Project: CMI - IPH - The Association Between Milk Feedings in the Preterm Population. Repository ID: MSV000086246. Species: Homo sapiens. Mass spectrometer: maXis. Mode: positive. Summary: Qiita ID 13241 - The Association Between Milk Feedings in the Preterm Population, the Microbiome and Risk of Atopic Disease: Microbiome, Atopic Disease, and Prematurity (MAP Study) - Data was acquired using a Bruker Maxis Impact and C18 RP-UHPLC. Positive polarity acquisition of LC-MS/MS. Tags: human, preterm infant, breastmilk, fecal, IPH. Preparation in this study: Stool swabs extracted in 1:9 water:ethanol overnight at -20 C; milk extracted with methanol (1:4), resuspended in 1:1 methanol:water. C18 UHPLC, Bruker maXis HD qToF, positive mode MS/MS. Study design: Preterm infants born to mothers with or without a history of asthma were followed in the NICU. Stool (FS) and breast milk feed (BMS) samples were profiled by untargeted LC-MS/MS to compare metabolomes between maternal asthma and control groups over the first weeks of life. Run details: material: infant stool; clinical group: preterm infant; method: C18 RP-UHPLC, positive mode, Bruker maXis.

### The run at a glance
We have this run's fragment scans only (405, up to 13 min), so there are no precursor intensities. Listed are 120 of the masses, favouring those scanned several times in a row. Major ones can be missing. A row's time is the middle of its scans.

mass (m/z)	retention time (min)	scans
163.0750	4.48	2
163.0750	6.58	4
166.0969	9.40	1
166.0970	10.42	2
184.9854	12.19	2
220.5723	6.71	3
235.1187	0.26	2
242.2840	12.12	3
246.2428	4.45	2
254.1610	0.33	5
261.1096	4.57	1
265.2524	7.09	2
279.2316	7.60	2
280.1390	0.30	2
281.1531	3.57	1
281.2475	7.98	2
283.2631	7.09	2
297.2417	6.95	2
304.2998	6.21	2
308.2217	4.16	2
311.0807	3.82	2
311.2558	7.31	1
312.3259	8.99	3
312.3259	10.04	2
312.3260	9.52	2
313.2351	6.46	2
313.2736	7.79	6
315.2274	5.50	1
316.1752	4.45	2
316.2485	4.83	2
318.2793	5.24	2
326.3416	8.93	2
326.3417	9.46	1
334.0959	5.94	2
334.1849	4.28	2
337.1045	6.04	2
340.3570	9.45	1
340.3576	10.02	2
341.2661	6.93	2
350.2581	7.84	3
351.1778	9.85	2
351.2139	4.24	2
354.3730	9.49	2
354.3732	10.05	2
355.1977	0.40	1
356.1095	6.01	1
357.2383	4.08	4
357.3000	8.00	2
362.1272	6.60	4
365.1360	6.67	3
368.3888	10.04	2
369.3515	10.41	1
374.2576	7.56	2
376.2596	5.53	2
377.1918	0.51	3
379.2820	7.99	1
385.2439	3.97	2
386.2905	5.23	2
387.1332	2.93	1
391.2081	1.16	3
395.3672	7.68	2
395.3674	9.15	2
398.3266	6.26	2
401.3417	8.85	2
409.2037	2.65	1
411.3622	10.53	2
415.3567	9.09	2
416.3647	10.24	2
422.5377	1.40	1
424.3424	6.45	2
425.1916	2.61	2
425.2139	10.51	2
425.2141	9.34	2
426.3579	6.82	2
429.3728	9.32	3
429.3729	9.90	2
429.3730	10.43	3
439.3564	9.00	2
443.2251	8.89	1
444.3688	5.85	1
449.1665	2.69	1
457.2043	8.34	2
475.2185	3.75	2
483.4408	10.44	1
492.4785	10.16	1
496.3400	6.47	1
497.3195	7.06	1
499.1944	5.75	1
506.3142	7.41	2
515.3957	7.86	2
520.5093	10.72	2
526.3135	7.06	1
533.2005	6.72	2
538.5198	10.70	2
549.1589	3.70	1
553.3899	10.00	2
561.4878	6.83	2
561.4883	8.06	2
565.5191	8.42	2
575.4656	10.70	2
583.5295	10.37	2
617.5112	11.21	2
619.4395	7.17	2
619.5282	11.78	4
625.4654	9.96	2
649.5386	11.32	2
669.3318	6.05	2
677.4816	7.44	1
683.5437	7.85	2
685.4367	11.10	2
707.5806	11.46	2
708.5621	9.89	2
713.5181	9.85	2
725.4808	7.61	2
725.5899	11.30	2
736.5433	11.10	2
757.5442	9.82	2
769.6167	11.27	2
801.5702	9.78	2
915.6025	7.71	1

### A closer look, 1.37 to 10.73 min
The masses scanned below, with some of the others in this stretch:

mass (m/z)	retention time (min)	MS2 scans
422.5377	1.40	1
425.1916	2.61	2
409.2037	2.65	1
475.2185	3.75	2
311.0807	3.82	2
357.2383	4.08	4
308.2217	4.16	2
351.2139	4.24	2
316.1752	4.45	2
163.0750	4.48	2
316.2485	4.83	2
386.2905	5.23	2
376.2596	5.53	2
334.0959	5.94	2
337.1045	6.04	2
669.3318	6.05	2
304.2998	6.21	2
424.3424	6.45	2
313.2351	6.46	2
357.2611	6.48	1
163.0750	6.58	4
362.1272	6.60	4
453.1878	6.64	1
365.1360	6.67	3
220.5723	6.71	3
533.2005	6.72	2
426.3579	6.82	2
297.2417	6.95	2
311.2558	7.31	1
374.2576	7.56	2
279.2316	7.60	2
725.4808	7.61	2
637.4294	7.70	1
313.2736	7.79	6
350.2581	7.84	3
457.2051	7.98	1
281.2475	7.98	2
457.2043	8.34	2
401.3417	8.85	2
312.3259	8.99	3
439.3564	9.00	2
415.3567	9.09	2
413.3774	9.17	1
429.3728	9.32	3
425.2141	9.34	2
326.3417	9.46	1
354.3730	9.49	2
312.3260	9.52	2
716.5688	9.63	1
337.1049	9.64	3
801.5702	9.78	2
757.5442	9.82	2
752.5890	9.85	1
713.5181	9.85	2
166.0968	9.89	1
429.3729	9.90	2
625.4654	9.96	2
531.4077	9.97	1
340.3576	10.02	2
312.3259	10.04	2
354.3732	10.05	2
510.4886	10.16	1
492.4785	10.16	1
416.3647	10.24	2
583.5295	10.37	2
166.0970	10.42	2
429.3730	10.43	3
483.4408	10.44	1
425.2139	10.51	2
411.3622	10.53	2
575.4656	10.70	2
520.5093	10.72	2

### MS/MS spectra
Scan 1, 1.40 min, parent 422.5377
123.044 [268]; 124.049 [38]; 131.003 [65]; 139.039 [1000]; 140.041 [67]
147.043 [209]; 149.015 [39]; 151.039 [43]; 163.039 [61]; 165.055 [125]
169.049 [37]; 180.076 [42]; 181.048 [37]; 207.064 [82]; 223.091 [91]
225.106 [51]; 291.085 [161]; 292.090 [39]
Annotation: Low-mass fragments fit 139.039 C7H7O3+.

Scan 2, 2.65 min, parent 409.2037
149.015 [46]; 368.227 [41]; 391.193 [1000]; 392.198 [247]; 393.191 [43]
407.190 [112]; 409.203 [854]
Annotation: Mass differences fit H2O to 391.193. Formula candidates: C25H30ClN2O+, score 0.45.

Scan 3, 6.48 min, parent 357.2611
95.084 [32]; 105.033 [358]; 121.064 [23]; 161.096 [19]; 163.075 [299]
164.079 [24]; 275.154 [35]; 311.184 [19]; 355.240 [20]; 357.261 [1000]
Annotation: Unknown.

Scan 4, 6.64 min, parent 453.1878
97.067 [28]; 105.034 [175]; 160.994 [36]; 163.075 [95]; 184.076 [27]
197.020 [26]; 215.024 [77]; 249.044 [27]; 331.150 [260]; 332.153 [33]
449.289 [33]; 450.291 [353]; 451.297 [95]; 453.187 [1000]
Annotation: Tentative composition C24H30NaO7+.

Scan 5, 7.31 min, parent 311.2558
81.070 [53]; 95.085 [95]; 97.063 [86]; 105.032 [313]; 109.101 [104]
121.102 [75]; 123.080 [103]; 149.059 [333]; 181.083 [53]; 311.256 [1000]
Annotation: Low-mass fragments fit 109.101 C8H13+, 81.070 C6H9+.

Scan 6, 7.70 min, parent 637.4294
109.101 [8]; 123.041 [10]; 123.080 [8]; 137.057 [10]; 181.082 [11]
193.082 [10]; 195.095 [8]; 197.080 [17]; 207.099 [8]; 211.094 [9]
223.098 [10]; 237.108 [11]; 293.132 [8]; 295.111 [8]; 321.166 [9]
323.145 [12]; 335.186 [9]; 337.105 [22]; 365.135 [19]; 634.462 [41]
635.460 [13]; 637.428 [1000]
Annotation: Low-mass fragments fit 123.080 C8H11O+, 109.101 C8H13+.

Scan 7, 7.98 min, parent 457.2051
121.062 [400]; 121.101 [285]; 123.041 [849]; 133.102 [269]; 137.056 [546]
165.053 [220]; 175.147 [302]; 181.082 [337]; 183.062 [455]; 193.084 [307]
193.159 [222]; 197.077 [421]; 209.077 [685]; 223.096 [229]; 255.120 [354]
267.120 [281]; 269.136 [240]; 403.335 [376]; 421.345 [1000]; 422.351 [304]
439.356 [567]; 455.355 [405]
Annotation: Low-mass fragments fit 121.101 C9H13+.

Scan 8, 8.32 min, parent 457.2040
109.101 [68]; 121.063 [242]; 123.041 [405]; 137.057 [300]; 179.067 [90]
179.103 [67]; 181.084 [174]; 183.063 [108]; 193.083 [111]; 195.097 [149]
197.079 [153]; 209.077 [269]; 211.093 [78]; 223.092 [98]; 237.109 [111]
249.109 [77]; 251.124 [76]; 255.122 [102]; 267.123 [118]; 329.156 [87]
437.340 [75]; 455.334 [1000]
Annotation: Tentative composition C20H34NaO10+. The call may need more than this one scan. Estimated probability 0.50.
Peak formulas, by exact mass: 109.101 = C8H13+; 121.063 = C6H10NaO+; 137.057 = C6H10NaO2+; 179.103 = C9H16NaO2+; 181.084 = C8H14NaO3+; 183.063 = C7H12NaO4+; 193.083 = C9H14NaO3+; 197.079 = C8H14NaO4+; 209.077 = C9H14NaO4+; 211.093 = C9H16NaO4+; 237.109 = C11H18NaO4+; 249.109 = C12H18NaO4+; 255.122 = C13H19O5+; 267.123 = C14H19O5+; 329.156 = C14H26NaO7+

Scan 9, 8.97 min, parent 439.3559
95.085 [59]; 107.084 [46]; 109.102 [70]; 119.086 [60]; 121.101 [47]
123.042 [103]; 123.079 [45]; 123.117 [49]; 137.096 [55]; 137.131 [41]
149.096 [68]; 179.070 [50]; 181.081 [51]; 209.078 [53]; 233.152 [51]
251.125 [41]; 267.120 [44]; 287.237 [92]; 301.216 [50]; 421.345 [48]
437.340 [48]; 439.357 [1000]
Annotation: Tentative composition C30H47O2+.

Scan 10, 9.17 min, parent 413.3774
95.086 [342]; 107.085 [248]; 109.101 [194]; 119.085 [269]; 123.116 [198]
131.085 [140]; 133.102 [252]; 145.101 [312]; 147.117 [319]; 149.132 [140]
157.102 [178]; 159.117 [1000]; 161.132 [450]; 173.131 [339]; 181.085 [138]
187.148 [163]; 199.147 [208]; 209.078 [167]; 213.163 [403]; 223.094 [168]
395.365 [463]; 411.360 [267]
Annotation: Ion formula C29H49O+; adduct and structure open. Estimated probability 1.00. Likely class: Steroids and steroid derivatives.
Peak formulas, by exact mass: 95.086 = C7H11+; 107.085 = C8H11+; 109.101 = C8H13+; 119.085 = C9H11+; 131.085 = C10H11+; 145.101 = C11H13+; 147.117 = C11H15+; 149.132 = C11H17+; 157.102 = C12H13+; 159.117 = C12H15+; 161.132 = C12H17+; 187.148 = C14H19+; 213.163 = C16H21+

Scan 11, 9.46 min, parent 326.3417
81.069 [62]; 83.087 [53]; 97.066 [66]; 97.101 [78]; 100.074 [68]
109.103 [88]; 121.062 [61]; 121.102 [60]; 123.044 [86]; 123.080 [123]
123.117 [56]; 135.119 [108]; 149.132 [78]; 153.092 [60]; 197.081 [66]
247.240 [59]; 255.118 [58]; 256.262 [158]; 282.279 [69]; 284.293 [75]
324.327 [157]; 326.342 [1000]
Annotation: Tentative composition C21H44NO+.

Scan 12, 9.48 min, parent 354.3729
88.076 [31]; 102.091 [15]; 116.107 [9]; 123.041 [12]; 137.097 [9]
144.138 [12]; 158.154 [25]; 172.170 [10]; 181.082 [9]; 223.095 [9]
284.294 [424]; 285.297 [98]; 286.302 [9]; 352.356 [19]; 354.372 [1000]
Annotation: C23H48NO+; most likely C23H47NO as [M+H]+. No structure assigned. Estimated probability 0.98. Likely class: Fatty Acyls.
Peak formulas, by exact mass: 88.076 = C4H10NO+; 158.154 = C9H20NO+; 284.294 = C18H38NO+; 354.372 = precursor

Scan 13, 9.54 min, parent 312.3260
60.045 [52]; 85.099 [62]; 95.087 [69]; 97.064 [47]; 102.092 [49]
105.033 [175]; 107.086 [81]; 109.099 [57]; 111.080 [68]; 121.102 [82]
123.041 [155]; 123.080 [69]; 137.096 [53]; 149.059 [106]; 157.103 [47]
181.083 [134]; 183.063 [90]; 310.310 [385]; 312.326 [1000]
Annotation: Tentative composition C20H42NO+.

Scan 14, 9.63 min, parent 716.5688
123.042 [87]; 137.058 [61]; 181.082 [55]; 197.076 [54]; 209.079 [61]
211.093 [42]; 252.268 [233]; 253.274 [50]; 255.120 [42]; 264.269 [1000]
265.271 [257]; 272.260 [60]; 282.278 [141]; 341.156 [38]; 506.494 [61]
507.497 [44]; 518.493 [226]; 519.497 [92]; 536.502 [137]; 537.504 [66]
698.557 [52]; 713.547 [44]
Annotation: Lipid HexCer 34:1;O3 (C40H77NO9, [M+H]+); chains and positions are not fixed. Estimated probability 0.92.
Peak formulas, by exact mass: 252.268 = C17H34N+; 264.269 = C18H34N+; 282.278 = C18H36NO+; 506.494 = C33H64NO2+; 518.493 = C34H64NO2+; 536.502 = C34H66NO3+; 698.557 = C40H76NO8+

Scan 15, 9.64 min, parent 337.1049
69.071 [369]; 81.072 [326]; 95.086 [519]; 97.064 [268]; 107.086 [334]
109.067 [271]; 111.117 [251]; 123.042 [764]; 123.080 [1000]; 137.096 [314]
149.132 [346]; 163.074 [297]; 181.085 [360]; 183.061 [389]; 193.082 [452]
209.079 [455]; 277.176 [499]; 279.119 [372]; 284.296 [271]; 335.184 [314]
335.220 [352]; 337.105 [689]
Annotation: Tentative composition C18H18NaO5+.

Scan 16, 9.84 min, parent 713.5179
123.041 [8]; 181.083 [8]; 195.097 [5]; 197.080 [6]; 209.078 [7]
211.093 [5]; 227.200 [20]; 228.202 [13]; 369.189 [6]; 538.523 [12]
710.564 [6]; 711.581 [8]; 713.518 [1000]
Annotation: C38H74NaO10+; most likely C38H74O10 as [M+Na]+. No structure assigned. Another ion of the same compound would help confirm this. Estimated probability 0.70.
Peak formulas, by exact mass: 181.083 = C8H14NaO3+; 197.080 = C10H13O4+; 209.078 = C9H14NaO4+; 227.200 = C14H27O2+; 369.189 = C17H30NaO7+; 713.518 = precursor

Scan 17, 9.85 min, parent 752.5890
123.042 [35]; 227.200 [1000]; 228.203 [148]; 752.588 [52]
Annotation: Tentatively CCCCCCCCCCCC(=O)OCCOCCOCCOCCOCCOCCOCCOCCOC(=O)CCCCCCCCCCC or a related isomer (C40H78O11, [M+NH4]+). Estimated probability 0.65.
Peak formulas, by exact mass: 227.200 = C14H27O2+; 752.588 = precursor

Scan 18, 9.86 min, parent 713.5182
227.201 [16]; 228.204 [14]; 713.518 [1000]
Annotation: C38H74NaO10+; most likely C38H74O10 as [M+Na]+. No structure assigned. Another ion of the same compound would help confirm this. Estimated probability 0.71.
Peak formulas, by exact mass: 227.201 = C14H27O2+; 713.518 = precursor

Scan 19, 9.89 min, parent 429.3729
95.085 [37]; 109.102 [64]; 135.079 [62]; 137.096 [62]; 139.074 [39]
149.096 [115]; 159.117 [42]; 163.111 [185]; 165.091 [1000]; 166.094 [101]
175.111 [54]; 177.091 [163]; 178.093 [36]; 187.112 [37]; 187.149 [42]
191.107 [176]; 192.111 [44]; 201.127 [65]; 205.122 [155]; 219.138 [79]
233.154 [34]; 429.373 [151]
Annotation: C29H49O2+; most likely C29H48O2 as [M+H]+. No structure assigned. Estimated probability 0.72. Likely class: Prenol lipids.
Peak formulas, by exact mass: 109.102 = C8H13+; 135.079 = C9H11O+; 137.096 = C9H13O+; 149.096 = C10H13O+; 159.117 = C12H15+; 163.111 = C11H15O+; 165.091 = C10H13O2+; 175.111 = C12H15O+; 177.091 = C11H13O2+; 187.149 = C14H19+; 191.107 = C12H15O2+; 201.127 = C14H17O+; 205.122 = C13H17O2+; 219.138 = C14H19O2+; 429.373 = precursor

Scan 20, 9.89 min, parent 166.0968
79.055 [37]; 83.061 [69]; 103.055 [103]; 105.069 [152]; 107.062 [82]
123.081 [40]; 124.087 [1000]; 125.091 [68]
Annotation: Tentative composition C8H12N3O+. Estimated probability 0.63.
Peak formulas, by exact mass: 83.061 = C4H7N2+; 124.087 = C6H10N3+

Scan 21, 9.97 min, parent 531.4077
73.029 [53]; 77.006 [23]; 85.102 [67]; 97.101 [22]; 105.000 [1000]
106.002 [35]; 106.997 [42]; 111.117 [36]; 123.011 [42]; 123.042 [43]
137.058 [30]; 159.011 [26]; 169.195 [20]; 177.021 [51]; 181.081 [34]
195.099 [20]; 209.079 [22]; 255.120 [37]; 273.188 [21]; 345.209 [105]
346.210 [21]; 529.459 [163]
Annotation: C30H59O5S+; most likely C30H58O5S as [M+H]+. No structure assigned. Estimated probability 0.96. Likely class: Carboxylic acids and derivatives.
Candidates for C30H58O5S [M+H]+, with the chance of each: Didodecyl 3,3'-sulphinylbispropionate, CCCCCCCCCCCCOC(=O)CC[S+]([O-])CCC(=O)OCCCCCCCCCCCC (44%); CCCCCCCCCCCCOC(=O)CCSCCC(=O)OCCCCCCC(O)CCCCC (4%); CCCCCCCCCCCCOC(=O)CCSCC(O)C(=O)OCCCCCCCCCCCC (3%); CCCCCCCCCCCCOC(=O)CCSCCC(=O)OCCCCCCCCCCCCO (in silico) (3%); none of these (46%)
Peak formulas, by exact mass: 73.029 = C3H5O2+; 85.102 = C6H13+; 105.000 = C3H5O2S+; 106.997 = C2H3O5+; 123.011 = C3H7O3S+; 177.021 = C6H9O4S+; 345.209 = C18H33O4S+

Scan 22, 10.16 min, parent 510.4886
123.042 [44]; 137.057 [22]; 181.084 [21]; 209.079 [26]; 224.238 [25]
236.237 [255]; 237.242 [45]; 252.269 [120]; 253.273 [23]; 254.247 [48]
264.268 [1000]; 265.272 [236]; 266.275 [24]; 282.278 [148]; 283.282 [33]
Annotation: The fragments point to ceramide: Cer 18:1;O2/14:0, C32H63NO3, [M+H]+.
Peak formulas, by exact mass: 236.237 = C16H30N+; 252.269 = C17H34N+; 254.247 = C16H32NO+; 264.268 = C18H34N+; 282.278 = C18H36NO+

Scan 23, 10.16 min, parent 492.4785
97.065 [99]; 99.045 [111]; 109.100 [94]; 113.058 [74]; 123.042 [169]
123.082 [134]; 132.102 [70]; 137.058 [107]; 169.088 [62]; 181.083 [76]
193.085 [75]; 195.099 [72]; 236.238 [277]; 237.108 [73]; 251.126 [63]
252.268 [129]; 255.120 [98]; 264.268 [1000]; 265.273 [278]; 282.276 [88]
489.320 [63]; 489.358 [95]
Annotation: Comes out with scan 22, and together they fit one molecule, C32H63NO3, as [M+H]+ there and [M+H-H2O]+ here. Level 3: Cer 18:1;O2/14:0 | C32H63NO3 | [M+H-H2O]+.
Peak formulas, by exact mass: 97.065 = C6H9O+; 99.045 = C5H7O2+; 132.102 = C6H14NO2+; 236.238 = C16H30N+; 252.268 = C17H34N+; 264.268 = C18H34N+

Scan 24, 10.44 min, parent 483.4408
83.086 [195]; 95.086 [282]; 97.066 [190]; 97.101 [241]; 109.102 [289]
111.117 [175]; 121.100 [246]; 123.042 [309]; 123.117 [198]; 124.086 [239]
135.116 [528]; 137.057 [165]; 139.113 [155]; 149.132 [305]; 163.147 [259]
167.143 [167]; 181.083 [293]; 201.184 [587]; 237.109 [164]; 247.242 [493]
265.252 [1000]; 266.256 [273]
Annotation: C30H59O4+; most likely C30H58O4 as [M+H]+. No structure assigned. Estimated probability 0.94. Likely class: Fatty Acyls.
Candidates for C30H58O4 [M+H]+, with the chance of each: 10-dodecanoyloxyoctadecanoic acid, CCCCCCCCCCCC(=O)OC(CCCCCCCC)CCCCCCCCC(=O)O (16%); 12-dodecanoyloxyoctadecanoic acid, CCCCCCCCCCCC(=O)OC(CCCCCC)CCCCCCCCCCC(=O)O (8%); 11-dodecanoyloxyoctadecanoic acid, CCCCCCCCCCCC(=O)OC(CCCCCCC)CCCCCCCCCC(=O)O (4%); FAHFA 30:0, CCCCCCCCCCCC(=O)OC(CCCCCCCCC)CCCCCCCC(=O)O (4%); 13-dodecanoyloxyoctadecanoic acid, CCCCCCCCCCCC(=O)OC(CCCCC)CCCCCCCCCCCC(=O)O (3%); none of these (65%)
Peak formulas, by exact mass: 83.086 = C6H11+; 95.086 = C7H11+; 97.101 = C7H13+; 111.117 = C8H15+; 121.100 = C9H13+; 123.117 = C9H15+; 135.116 = C10H15+; 139.113 = C9H15O+; 149.132 = C11H17+; 163.147 = C12H19+; 167.143 = C11H19O+; 201.184 = C12H25O2+; 247.242 = C18H31+; 265.252 = C18H33O+

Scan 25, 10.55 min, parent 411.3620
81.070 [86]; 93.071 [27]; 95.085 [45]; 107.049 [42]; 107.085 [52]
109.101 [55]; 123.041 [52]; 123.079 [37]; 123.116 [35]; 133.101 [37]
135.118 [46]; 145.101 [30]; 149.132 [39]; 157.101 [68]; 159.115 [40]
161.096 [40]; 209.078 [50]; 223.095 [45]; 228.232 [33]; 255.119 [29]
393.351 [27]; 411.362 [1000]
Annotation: Ion formula C29H47O+; adduct and structure open. Estimated probability 0.92. Likely class: Steroids and steroid derivatives.
Candidates for C29H46O [M+H]+, with the chance of each: 22-Dehydroclerosterol, C=C(C)C(C=CC(C)C1CCC2C3CC=C4CC(O)CCC4(C)C3CCC12C)CC (5%); C=C(CCC(C)C1CC1C)C1CCC2C3CC=C4CC(O)CCC4(C)C3CCC12C (4%); C=C(C(C)C)C1CC1C(C)C1CCC2C3CC=C4CC(O)CCC4(C)C3CCC12C (4%); none of these (87%)
Peak formulas, by exact mass: 81.070 = C6H9+; 95.085 = C7H11+; 107.049 = C7H7O+; 107.085 = C8H11+; 109.101 = C8H13+; 123.116 = C9H15+; 133.101 = C10H13+; 145.101 = C11H13+; 149.132 = C11H17+; 157.101 = C12H13+; 161.096 = C11H13O+; 393.351 = C29H45+; 411.362 = precursor

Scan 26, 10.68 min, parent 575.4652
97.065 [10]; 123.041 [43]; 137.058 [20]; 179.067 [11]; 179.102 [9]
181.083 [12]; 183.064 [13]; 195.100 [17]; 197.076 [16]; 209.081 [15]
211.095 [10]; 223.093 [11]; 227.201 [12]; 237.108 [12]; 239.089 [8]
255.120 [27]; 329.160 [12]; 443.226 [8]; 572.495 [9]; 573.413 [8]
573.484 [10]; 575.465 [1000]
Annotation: Low-mass fragments fit 97.065 C6H9O+.

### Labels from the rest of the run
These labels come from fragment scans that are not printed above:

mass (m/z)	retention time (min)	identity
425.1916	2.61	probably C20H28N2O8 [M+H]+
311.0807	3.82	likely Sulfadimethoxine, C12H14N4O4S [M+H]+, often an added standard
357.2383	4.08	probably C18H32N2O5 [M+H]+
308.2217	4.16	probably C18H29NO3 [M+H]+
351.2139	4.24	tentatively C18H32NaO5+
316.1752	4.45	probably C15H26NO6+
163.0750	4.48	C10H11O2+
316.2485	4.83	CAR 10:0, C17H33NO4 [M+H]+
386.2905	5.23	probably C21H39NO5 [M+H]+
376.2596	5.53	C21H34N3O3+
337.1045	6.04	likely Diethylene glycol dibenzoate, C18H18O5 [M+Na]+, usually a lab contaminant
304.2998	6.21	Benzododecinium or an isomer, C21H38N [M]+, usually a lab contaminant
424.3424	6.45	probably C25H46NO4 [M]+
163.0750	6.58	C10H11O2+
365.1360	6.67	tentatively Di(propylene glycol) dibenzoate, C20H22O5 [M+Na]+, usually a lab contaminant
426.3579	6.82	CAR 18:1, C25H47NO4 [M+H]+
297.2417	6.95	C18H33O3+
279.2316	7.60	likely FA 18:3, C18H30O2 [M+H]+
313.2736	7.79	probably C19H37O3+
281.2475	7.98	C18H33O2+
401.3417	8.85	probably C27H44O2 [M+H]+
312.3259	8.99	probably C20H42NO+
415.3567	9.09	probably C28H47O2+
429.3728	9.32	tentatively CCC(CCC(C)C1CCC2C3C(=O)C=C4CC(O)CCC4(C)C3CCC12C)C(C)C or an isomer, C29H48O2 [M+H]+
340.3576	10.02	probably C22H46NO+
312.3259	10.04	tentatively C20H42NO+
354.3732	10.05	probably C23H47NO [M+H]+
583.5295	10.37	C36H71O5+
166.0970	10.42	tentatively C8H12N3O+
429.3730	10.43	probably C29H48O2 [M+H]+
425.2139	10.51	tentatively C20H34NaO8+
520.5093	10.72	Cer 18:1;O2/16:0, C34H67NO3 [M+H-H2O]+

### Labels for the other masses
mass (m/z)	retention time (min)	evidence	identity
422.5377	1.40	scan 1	no label
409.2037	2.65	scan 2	no label
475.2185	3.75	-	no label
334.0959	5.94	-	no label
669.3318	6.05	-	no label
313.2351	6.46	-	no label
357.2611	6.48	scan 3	no label
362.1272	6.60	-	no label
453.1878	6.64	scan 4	tentatively C24H30NaO7+
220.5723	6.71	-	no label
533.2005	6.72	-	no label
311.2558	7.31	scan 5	no label
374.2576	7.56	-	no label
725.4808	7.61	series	likely an ethoxylated polymer, in a series with steps of C2H4O
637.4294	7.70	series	likely an ethoxylated polymer, in a series with steps of C2H4O
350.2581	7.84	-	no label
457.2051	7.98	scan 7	no label
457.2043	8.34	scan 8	tentatively C20H34NaO10+
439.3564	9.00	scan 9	tentatively C30H47O2+
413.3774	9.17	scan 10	C29H49O+
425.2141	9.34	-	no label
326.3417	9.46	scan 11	tentatively C21H44NO+
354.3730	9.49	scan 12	probably C23H47NO [M+H]+
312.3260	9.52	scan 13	tentatively C20H42NO+
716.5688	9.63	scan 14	HexCer 34:1;O3, C40H77NO9 [M+H]+
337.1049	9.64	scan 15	tentatively C18H18NaO5+
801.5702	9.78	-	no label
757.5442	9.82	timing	probably [M+Na]+ of the molecule that gives 752.5890 (C40H78O11), usually a lab contaminant
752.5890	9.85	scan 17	tentatively CCCCCCCCCCCC(=O)OCCOCCOCCOCCOCCOCCOCCOCCOC(=O)CCCCCCCCCCC or an isomer, C40H78O11 [M+NH4]+, usually a lab contaminant
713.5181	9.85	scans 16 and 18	probably C38H74O10 [M+Na]+
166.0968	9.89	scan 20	tentatively C8H12N3O+
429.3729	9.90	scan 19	probably C29H48O2 [M+H]+
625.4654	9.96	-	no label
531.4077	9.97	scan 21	probably C30H58O5S [M+H]+
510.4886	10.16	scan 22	Cer 18:1;O2/14:0, C32H63NO3 [M+H]+
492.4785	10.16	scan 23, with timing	probably [M+H-H2O]+ of the molecule that gives 510.4886 (Cer 18:1;O2/14:0)
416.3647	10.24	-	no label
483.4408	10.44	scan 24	probably C30H58O4 [M+H]+
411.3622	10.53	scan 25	C29H47O+
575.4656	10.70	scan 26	no label

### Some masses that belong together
- At 9.85 min, 2 masses probably come from one molecule, tentatively CCCCCCCCCCCC(=O)OCCOCCOCCOCCOCCOCCOCCOCCOC(=O)CCCCCCCCCCC or an isomer (C40H78O11), usually a lab contaminant: 752.5890 [M+NH4]+ and 757.5442 [M+Na]+.
- At 10.16 min, 2 masses probably come from one molecule, Cer 18:1;O2/14:0 (C32H63NO3): 510.4886 [M+H]+ and 492.4785 [M+H-H2O]+.